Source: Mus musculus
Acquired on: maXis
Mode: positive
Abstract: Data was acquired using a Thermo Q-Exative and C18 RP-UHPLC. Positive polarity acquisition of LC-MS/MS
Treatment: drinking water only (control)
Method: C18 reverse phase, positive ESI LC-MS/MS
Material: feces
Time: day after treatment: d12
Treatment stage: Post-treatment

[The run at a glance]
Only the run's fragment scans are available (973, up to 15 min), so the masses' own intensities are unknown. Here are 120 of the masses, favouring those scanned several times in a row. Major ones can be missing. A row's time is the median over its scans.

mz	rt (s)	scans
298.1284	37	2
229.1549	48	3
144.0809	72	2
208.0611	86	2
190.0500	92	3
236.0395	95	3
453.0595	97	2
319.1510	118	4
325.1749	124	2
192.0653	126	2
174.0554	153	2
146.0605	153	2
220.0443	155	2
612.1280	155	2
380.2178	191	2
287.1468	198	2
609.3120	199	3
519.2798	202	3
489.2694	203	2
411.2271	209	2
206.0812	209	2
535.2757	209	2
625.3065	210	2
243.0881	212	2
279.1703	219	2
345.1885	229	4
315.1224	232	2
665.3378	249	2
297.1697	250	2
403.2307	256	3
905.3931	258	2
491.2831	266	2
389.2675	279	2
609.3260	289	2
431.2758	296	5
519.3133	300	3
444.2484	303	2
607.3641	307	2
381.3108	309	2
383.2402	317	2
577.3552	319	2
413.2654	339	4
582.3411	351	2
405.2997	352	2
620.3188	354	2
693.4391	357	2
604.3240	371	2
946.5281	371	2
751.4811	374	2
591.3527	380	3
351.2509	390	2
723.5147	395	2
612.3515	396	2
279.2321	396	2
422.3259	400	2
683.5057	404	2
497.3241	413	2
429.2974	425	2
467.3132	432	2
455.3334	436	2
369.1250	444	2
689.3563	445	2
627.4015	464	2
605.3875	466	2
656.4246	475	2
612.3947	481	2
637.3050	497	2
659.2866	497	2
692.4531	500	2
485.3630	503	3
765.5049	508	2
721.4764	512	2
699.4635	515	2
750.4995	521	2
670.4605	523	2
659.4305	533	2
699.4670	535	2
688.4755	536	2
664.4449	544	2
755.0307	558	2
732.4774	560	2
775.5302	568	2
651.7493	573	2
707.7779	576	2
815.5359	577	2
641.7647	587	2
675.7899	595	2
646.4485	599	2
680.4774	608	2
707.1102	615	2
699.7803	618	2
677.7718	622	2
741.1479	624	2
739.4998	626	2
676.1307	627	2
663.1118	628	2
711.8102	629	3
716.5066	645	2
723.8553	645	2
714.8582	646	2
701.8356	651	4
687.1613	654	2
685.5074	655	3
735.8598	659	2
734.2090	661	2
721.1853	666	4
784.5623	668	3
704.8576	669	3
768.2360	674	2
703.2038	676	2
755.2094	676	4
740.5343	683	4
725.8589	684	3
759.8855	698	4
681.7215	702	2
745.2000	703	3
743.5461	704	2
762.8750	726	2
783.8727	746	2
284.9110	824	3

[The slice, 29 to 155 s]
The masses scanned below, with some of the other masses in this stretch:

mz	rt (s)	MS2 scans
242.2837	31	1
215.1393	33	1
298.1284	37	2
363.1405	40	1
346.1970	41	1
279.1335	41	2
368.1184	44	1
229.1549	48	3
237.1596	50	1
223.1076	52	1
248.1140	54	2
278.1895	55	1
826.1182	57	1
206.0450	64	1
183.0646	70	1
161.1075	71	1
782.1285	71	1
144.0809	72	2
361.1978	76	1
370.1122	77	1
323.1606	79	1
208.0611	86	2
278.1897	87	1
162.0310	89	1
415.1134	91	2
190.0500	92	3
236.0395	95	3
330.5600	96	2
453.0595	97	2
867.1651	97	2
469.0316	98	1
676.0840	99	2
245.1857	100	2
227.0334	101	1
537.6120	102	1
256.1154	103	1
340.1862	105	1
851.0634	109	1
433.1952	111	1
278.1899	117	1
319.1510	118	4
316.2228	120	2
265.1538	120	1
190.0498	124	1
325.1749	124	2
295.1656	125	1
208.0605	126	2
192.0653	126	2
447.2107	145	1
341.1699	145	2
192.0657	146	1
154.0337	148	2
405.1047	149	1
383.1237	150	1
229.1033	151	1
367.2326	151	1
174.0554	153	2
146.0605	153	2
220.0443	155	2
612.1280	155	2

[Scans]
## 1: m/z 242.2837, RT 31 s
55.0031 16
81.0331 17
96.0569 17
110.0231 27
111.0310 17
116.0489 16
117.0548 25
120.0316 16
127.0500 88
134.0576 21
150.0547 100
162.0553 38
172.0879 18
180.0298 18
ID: Best ion formula, uncertain: C16H36N+. Much of the strong signal is not assigned to this ion.

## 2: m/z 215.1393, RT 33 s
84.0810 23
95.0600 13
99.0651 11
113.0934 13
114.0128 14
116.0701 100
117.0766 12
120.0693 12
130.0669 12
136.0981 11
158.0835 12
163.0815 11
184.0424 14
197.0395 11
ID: Best ion formula, uncertain: C10H19N2O3+.

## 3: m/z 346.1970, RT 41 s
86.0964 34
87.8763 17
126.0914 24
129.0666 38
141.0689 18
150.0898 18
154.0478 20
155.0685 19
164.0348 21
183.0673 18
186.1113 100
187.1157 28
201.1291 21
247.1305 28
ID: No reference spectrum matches. No formula scored well. Low-mass fragments fit 126.0914 C7H12NO+, 86.0964 C5H12N+.

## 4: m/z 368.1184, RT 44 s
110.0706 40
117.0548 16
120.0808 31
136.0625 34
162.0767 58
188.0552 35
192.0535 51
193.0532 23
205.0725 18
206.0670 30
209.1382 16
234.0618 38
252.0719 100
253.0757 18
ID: C14H18N5O7+; most likely C14H17N5O7 as [M+H]+. No structure assigned.
Annotated peaks: 252.0719: C9H10N5O4+ (C5H8O3 lost) | 234.0618: C9H8N5O3+ (C5H10O4 lost) | 206.0670: C8H8N5O2+ (C6H10O5 lost) | 205.0725: C9H9N4O2+ (C5H9NO5 lost) | 192.0535: C9H8N2O3+• | 188.0552: C7H10NO5+ (C7H8N4O2 lost) | 136.0625: C5H6N5+ | 120.0808: C8H10N+ | 117.0548: C5H9O3+ | 110.0706: C5H8N3+
Chance of each structure for C14H17N5O7 [M+H]+: O=C(O)CC(Nc1ncnc2c1ncn2C1CC(O)C(CO)O1)C(=O)O (in silico): 0.12 | something else: 0.88

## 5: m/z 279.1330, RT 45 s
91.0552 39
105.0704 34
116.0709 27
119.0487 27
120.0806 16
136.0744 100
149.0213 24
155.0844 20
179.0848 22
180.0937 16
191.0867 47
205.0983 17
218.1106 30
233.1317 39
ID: The ion is C14H19N2O4+. A better scan would help confirm this.

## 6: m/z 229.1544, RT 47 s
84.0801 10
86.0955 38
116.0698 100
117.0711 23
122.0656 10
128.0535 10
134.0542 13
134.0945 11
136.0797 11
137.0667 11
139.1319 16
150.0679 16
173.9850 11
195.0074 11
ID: C11H21N2O3+; most likely C11H20N2O3 as [M+H]+. No structure assigned. Class: Carboxylic acids and derivatives.
Annotated peaks: 150.0679: C9H10O2+• | 116.0698: C5H10NO2+ (C6H11NO lost) | 86.0955: C5H12N+ (C6H9NO3 lost) | 84.0801: C5H10N+ (C6H11NO3 lost)
Chance of each structure for C11H20N2O3 [M+H]+: H-Ile-Pro-OH, CCC(C)C(N)C(=O)N1CCCC1C(=O)O: 0.07 | Leucylproline, CC(C)CC(N)C(=O)N1CCCC1C(=O)O: 0.03 | something else: 0.90

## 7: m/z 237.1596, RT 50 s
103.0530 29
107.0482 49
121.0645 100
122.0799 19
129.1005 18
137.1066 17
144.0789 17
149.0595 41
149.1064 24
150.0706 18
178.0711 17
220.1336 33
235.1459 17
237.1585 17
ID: The ion is C13H21N2O2+. Much of the strong signal is not assigned to this ion.

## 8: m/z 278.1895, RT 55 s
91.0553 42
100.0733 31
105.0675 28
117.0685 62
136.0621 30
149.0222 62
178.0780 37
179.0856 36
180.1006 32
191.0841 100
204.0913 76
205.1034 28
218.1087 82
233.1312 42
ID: The ion is C20H24N+. Much of the strong signal is not assigned to this ion.

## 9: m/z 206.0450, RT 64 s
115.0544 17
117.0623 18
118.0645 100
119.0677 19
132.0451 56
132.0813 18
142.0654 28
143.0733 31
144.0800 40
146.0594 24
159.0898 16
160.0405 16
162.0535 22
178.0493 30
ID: The ion is C10H8NO4+. A better scan would help confirm this.

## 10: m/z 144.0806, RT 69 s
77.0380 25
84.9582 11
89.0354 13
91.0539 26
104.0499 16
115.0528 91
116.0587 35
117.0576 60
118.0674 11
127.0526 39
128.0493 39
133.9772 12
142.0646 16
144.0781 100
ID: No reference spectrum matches. No formula scored well. Low-mass fragments fit 142.0646 C10H8N+, 128.0493 C9H6N+, 104.0499 C7H6N+, 91.0539 C7H7+, 77.0380 C6H5+.

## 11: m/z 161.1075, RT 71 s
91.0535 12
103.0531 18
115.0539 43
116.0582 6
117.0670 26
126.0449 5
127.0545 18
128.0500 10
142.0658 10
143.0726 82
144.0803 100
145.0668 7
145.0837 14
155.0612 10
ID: Likely Tryptamine, NCCc1c[nH]c2ccccc12 (C10H12N2, [M+H]+). Class: Indoles and derivatives.
Annotated peaks: 144.0803: C10H10N+ (NH3 lost) | 143.0726: C10H9N+• | 115.0539: C9H7+ (CH6N2 lost) | 91.0535: C7H7+ (C3H6N2 lost)
Chance of each structure for C10H12N2 [M+H]+: Tryptamine, NCCc1c[nH]c2ccccc12: 0.82 | something else: 0.18

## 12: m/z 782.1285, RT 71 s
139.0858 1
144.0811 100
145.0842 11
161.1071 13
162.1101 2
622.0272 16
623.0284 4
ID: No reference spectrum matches. No formula scored well. Low-mass fragments fit 161.1071 C10H13N2+, 144.0811 C10H10N+.

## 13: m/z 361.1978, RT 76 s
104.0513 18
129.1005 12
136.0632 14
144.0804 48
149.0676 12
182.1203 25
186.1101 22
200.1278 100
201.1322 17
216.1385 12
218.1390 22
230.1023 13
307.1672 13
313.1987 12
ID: Best ion formula, uncertain: C16H29N2O7+. A better scan would help confirm this.

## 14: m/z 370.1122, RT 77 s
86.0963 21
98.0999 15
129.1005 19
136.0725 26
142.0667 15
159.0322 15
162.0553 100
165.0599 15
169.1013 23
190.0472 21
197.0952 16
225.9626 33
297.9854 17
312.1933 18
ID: Best ion formula, uncertain: C16H20NO9+. A better scan would help confirm this.

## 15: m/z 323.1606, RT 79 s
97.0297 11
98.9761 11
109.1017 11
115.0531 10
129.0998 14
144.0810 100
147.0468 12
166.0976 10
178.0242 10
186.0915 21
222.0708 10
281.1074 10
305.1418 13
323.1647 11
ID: Best ion formula, uncertain: C16H23N2O5+. A better scan would help confirm this.
Annotated peaks: 186.0915: C12H12NO+ (C4H11NO4 lost) | 144.0810: C10H10N+ (C6H13NO5 lost) | 109.1017: C8H13+

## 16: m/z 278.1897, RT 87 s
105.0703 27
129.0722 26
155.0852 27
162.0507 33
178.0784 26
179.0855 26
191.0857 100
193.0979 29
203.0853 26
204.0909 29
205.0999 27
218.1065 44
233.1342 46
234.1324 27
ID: The ion is C20H24N+. Much of the strong signal is not assigned to this ion.

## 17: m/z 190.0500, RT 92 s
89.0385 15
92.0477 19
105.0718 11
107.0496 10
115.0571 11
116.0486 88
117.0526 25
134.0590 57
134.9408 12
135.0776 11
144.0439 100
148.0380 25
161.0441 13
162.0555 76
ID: The ion is C10H8NO3+. A better scan would help confirm this.
Annotated peaks: 162.0555: C9H8NO2+ (CO lost) | 144.0439: C9H6NO+ (CH2O2 lost) | 134.0590: C8H8NO+ (C2O2 lost) | 116.0486: C8H6N+ (C2H2O3 lost) | 107.0496: C7H7O+ (C3HNO2 lost) | 89.0385: C7H5+ (C3H3NO3 lost)

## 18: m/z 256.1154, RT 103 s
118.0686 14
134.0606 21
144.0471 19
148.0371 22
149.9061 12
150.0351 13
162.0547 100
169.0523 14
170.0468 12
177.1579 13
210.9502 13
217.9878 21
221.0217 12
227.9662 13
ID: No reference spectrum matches. No formula scored well.

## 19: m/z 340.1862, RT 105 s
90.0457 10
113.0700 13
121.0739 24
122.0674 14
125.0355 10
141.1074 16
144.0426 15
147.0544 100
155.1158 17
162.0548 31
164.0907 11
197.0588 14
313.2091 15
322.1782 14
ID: Best ion formula, uncertain: C16H26N3O5+. This ion alone may not settle the call.
Annotated peaks: 197.0588: C13H9O2+ | 164.0907: C6H14NO4+ (C10H12N2O lost) | 162.0548: C9H8NO2+ (C7H18N2O3 lost) | 147.0544: C8H7N2O+ (C8H19NO4 lost) | 113.0700: C5H9N2O+ | 90.0457: C7H6+•

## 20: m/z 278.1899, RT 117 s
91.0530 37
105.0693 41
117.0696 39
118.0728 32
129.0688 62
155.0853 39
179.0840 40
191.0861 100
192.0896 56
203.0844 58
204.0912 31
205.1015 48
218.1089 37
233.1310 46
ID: The ion is C20H24N+. Much of the strong signal is not assigned to this ion.

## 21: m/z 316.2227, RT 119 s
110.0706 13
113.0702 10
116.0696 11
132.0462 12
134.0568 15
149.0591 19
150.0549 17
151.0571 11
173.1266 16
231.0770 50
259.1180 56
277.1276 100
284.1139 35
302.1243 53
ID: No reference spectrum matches. No formula scored well. Low-mass fragments fit 113.0702 C5H9N2O+, 110.0706 C5H8N3+.

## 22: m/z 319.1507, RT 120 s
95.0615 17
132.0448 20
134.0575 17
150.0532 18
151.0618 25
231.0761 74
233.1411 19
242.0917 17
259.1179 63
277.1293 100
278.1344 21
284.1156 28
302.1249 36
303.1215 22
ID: Best ion formula, uncertain: C14H19N6O3+.
Annotated peaks: 302.1249: C14H16N5O3+ (NH3 lost) | 277.1293: C13H17N4O3+ (CH2N2 lost) | 259.1179: C13H15N4O2+ (CH4N2O lost) | 242.0917: C13H12N3O2+ (CH7N3O lost) | 231.0761: C12H11N2O3+ (C2H8N4 lost) | 151.0618: C6H7N4O+ (C8H12N2O2 lost) | 150.0532: C6H6N4O+• | 132.0448: C8H6NO+ (C6H13N5O2 lost)

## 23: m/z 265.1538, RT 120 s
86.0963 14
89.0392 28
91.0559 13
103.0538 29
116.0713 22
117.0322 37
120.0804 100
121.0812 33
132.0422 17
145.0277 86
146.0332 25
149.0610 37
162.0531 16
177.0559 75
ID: C14H21N2O3+; most likely C14H20N2O3 as [M+H]+. No structure assigned.

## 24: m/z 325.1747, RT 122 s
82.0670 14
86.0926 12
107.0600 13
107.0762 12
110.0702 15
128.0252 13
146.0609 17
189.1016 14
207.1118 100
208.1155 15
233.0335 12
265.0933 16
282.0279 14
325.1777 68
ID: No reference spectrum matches. No formula scored well. Low-mass fragments fit 107.0600 C6H7N2+.

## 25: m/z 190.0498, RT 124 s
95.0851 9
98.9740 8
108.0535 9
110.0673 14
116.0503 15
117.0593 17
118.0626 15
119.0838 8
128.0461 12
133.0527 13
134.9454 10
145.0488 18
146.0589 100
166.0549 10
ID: C10H8NO3+; most likely C10H7NO3 as [M+H]+. No structure assigned.
Annotated peaks: 146.0589: C9H8NO+ (CO2 lost) | 133.0527: C8H7NO+• | 116.0503: C8H6N+ (C2H2O3 lost)
Chance of each structure for C10H7NO3 [M+H]+: O=C(O)c1ccc(O)c2ncccc12: 0.28 | 8-hydroxyquinoline-4-carboxylic acid, O=C(O)c1ccnc2c(O)cccc12: 0.07 | something else: 0.65

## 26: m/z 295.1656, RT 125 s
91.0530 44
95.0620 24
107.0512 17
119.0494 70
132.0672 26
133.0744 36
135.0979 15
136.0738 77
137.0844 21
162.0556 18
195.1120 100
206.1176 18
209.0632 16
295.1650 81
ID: C15H23N2O4+; most likely C15H22N2O4 as [M+H]+. No structure assigned.

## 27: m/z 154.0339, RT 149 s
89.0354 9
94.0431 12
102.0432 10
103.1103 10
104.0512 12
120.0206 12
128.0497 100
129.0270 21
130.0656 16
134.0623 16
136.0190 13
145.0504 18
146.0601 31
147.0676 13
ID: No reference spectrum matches. No formula scored well.

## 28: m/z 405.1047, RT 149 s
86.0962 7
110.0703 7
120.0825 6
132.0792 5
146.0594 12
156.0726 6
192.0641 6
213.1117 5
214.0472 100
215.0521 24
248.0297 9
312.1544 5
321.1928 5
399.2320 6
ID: Likely (2-oxo-2,3-dihydro-1H-indol-3-yl)acetic acid, O=C(O)CC1C(O)=Nc2ccccc21 (C10H9NO3, [2M+Na]+). Class: Indoles and derivatives. This ion alone may not settle the call.
Annotated peaks: 214.0472: C10H9NNaO3+ (C10H9NO3 lost) | 146.0594: C9H8NO+ | 132.0792: C7H11NNa+

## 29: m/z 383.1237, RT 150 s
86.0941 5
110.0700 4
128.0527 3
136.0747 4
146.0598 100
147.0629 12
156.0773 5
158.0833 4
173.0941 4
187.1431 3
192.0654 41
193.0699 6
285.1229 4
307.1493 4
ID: Appears at about the same time as scan 28, and the two masses fit one molecule, C10H9NO3, as [2M+Na]+ there and [2M+H]+ here. That would make the ion C20H19N2O6+.
Annotated peaks: 192.0654: C10H10NO3+ (C10H9NO3 lost) | 146.0598: C9H8NO+ | 136.0747: C8H10NO+

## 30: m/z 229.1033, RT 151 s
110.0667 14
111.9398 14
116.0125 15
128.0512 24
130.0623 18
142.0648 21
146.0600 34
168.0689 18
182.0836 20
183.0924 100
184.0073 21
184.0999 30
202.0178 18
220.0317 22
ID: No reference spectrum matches. No formula scored well.

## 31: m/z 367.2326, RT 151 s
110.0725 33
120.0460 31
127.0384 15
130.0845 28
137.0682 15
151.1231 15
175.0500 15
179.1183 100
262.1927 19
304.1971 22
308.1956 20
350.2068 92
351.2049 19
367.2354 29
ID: Best ion formula, uncertain: C18H31N4O4+. A better scan would help confirm this.
Annotated peaks: 367.2354: C18H31N4O4+ (precursor) | 350.2068: C18H28N3O4+ (NH3 lost) | 308.1956: C16H26N3O3+ (C2H5NO lost) | 179.1183: C10H15N2O+ (C8H16N2O3 lost) | 175.0500: C9H7N2O2+ | 151.1231: C9H15N2+ | 127.0384: C6H7O3+

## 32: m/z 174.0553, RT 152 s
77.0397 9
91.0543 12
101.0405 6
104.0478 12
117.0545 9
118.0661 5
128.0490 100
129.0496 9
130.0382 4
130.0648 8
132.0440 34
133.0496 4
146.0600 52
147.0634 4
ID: C10H8NO2+; most likely C10H7NO2 as [M+H]+. No structure assigned. A better scan would help confirm this.
Annotated peaks: 146.0600: C9H8NO+ (CO lost) | 132.0440: C8H6NO+ (C2H2O lost) | 130.0648: C9H8N+ (CO2 lost) | 128.0490: C9H6N+ (CH2O2 lost) | 91.0543: C7H7+ (C3HNO2 lost)
Chance of each structure: (2-oxo-2,3-dihydro-1H-indol-3-yl)acetic acid, O=C(O)CC1C(O)=Nc2ccccc21 as [M+H-H2O]+: 0.06 | 1-Nitroso-2-naphthol, O=Nc1c(O)ccc2ccccc12 as [M+H]+: 0.04 | 4-quinolinecarboxylic acid, O=C(O)c1ccnc2ccccc12 as [M+H]+: 0.03 | something else: 0.87

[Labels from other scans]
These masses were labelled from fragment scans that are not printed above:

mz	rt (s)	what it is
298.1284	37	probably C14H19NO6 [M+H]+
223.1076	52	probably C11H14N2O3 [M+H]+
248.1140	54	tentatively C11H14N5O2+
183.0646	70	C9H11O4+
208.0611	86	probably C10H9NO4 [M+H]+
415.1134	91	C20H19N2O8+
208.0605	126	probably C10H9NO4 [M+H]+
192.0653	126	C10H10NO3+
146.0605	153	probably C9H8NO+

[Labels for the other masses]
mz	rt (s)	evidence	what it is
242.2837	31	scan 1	tentatively C16H36N+ (the spectrum may be mixed)
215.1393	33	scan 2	tentatively C10H19N2O3+
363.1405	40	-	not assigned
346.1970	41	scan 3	not assigned
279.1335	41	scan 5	probably C14H19N2O4+
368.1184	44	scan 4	probably C14H17N5O7 [M+H]+
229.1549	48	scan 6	probably C11H20N2O3 [M+H]+
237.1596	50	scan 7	probably C13H21N2O2+ (the spectrum may be mixed)
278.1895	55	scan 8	probably C20H24N+ (the spectrum may be mixed)
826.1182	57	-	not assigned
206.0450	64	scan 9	probably C10H8NO4+
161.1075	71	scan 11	likely Tryptamine, C10H12N2 [M+H]+
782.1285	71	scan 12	not assigned
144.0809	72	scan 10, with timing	probably [M+H-NH3]+ of the molecule that gives 161.1075 (likely Tryptamine)
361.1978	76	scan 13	tentatively C16H29N2O7+
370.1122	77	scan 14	tentatively C16H20NO9+
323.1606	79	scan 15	tentatively C16H23N2O5+
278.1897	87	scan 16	probably C20H24N+ (the spectrum may be mixed)
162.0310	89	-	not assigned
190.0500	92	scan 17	probably C10H8NO3+
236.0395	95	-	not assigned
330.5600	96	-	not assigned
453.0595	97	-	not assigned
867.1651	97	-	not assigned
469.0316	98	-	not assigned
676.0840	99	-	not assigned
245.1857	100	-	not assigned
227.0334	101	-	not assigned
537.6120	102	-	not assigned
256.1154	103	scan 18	not assigned
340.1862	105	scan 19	tentatively C16H26N3O5+
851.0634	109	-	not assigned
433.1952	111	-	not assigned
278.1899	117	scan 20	probably C20H24N+ (the spectrum may be mixed)
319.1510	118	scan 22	tentatively C14H19N6O3+
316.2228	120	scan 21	not assigned
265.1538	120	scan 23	probably C14H20N2O3 [M+H]+
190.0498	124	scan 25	probably C10H7NO3 [M+H]+
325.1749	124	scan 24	not assigned
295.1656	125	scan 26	probably C15H22N2O4 [M+H]+
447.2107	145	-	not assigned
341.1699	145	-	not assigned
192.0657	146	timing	probably [M+H]+ of the molecule that gives 405.1047 (likely (2-oxo-2,3-dihydro-1H-indol-3-yl)acetic acid)
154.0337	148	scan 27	not assigned
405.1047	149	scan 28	likely (2-oxo-2,3-dihydro-1H-indol-3-yl)acetic acid, C10H9NO3 [2M+Na]+
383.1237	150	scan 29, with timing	probably [2M+H]+ of the molecule that gives 405.1047 (likely (2-oxo-2,3-dihydro-1H-indol-3-yl)acetic acid)
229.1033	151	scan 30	not assigned
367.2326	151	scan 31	tentatively C18H31N4O4+
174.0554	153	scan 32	probably C10H7NO2 [M+H]+
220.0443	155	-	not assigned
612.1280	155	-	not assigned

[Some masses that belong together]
- At 71 s, 2 masses probably come from one molecule, likely Tryptamine (C10H12N2): 161.1075 [M+H]+ and 144.0809 [M+H-NH3]+.
- At 149 s, 3 masses probably come from one molecule, likely (2-oxo-2,3-dihydro-1H-indol-3-yl)acetic acid (C10H9NO3): 405.1047 [2M+Na]+, 192.0657 [M+H]+ and 383.1237 [2M+H]+.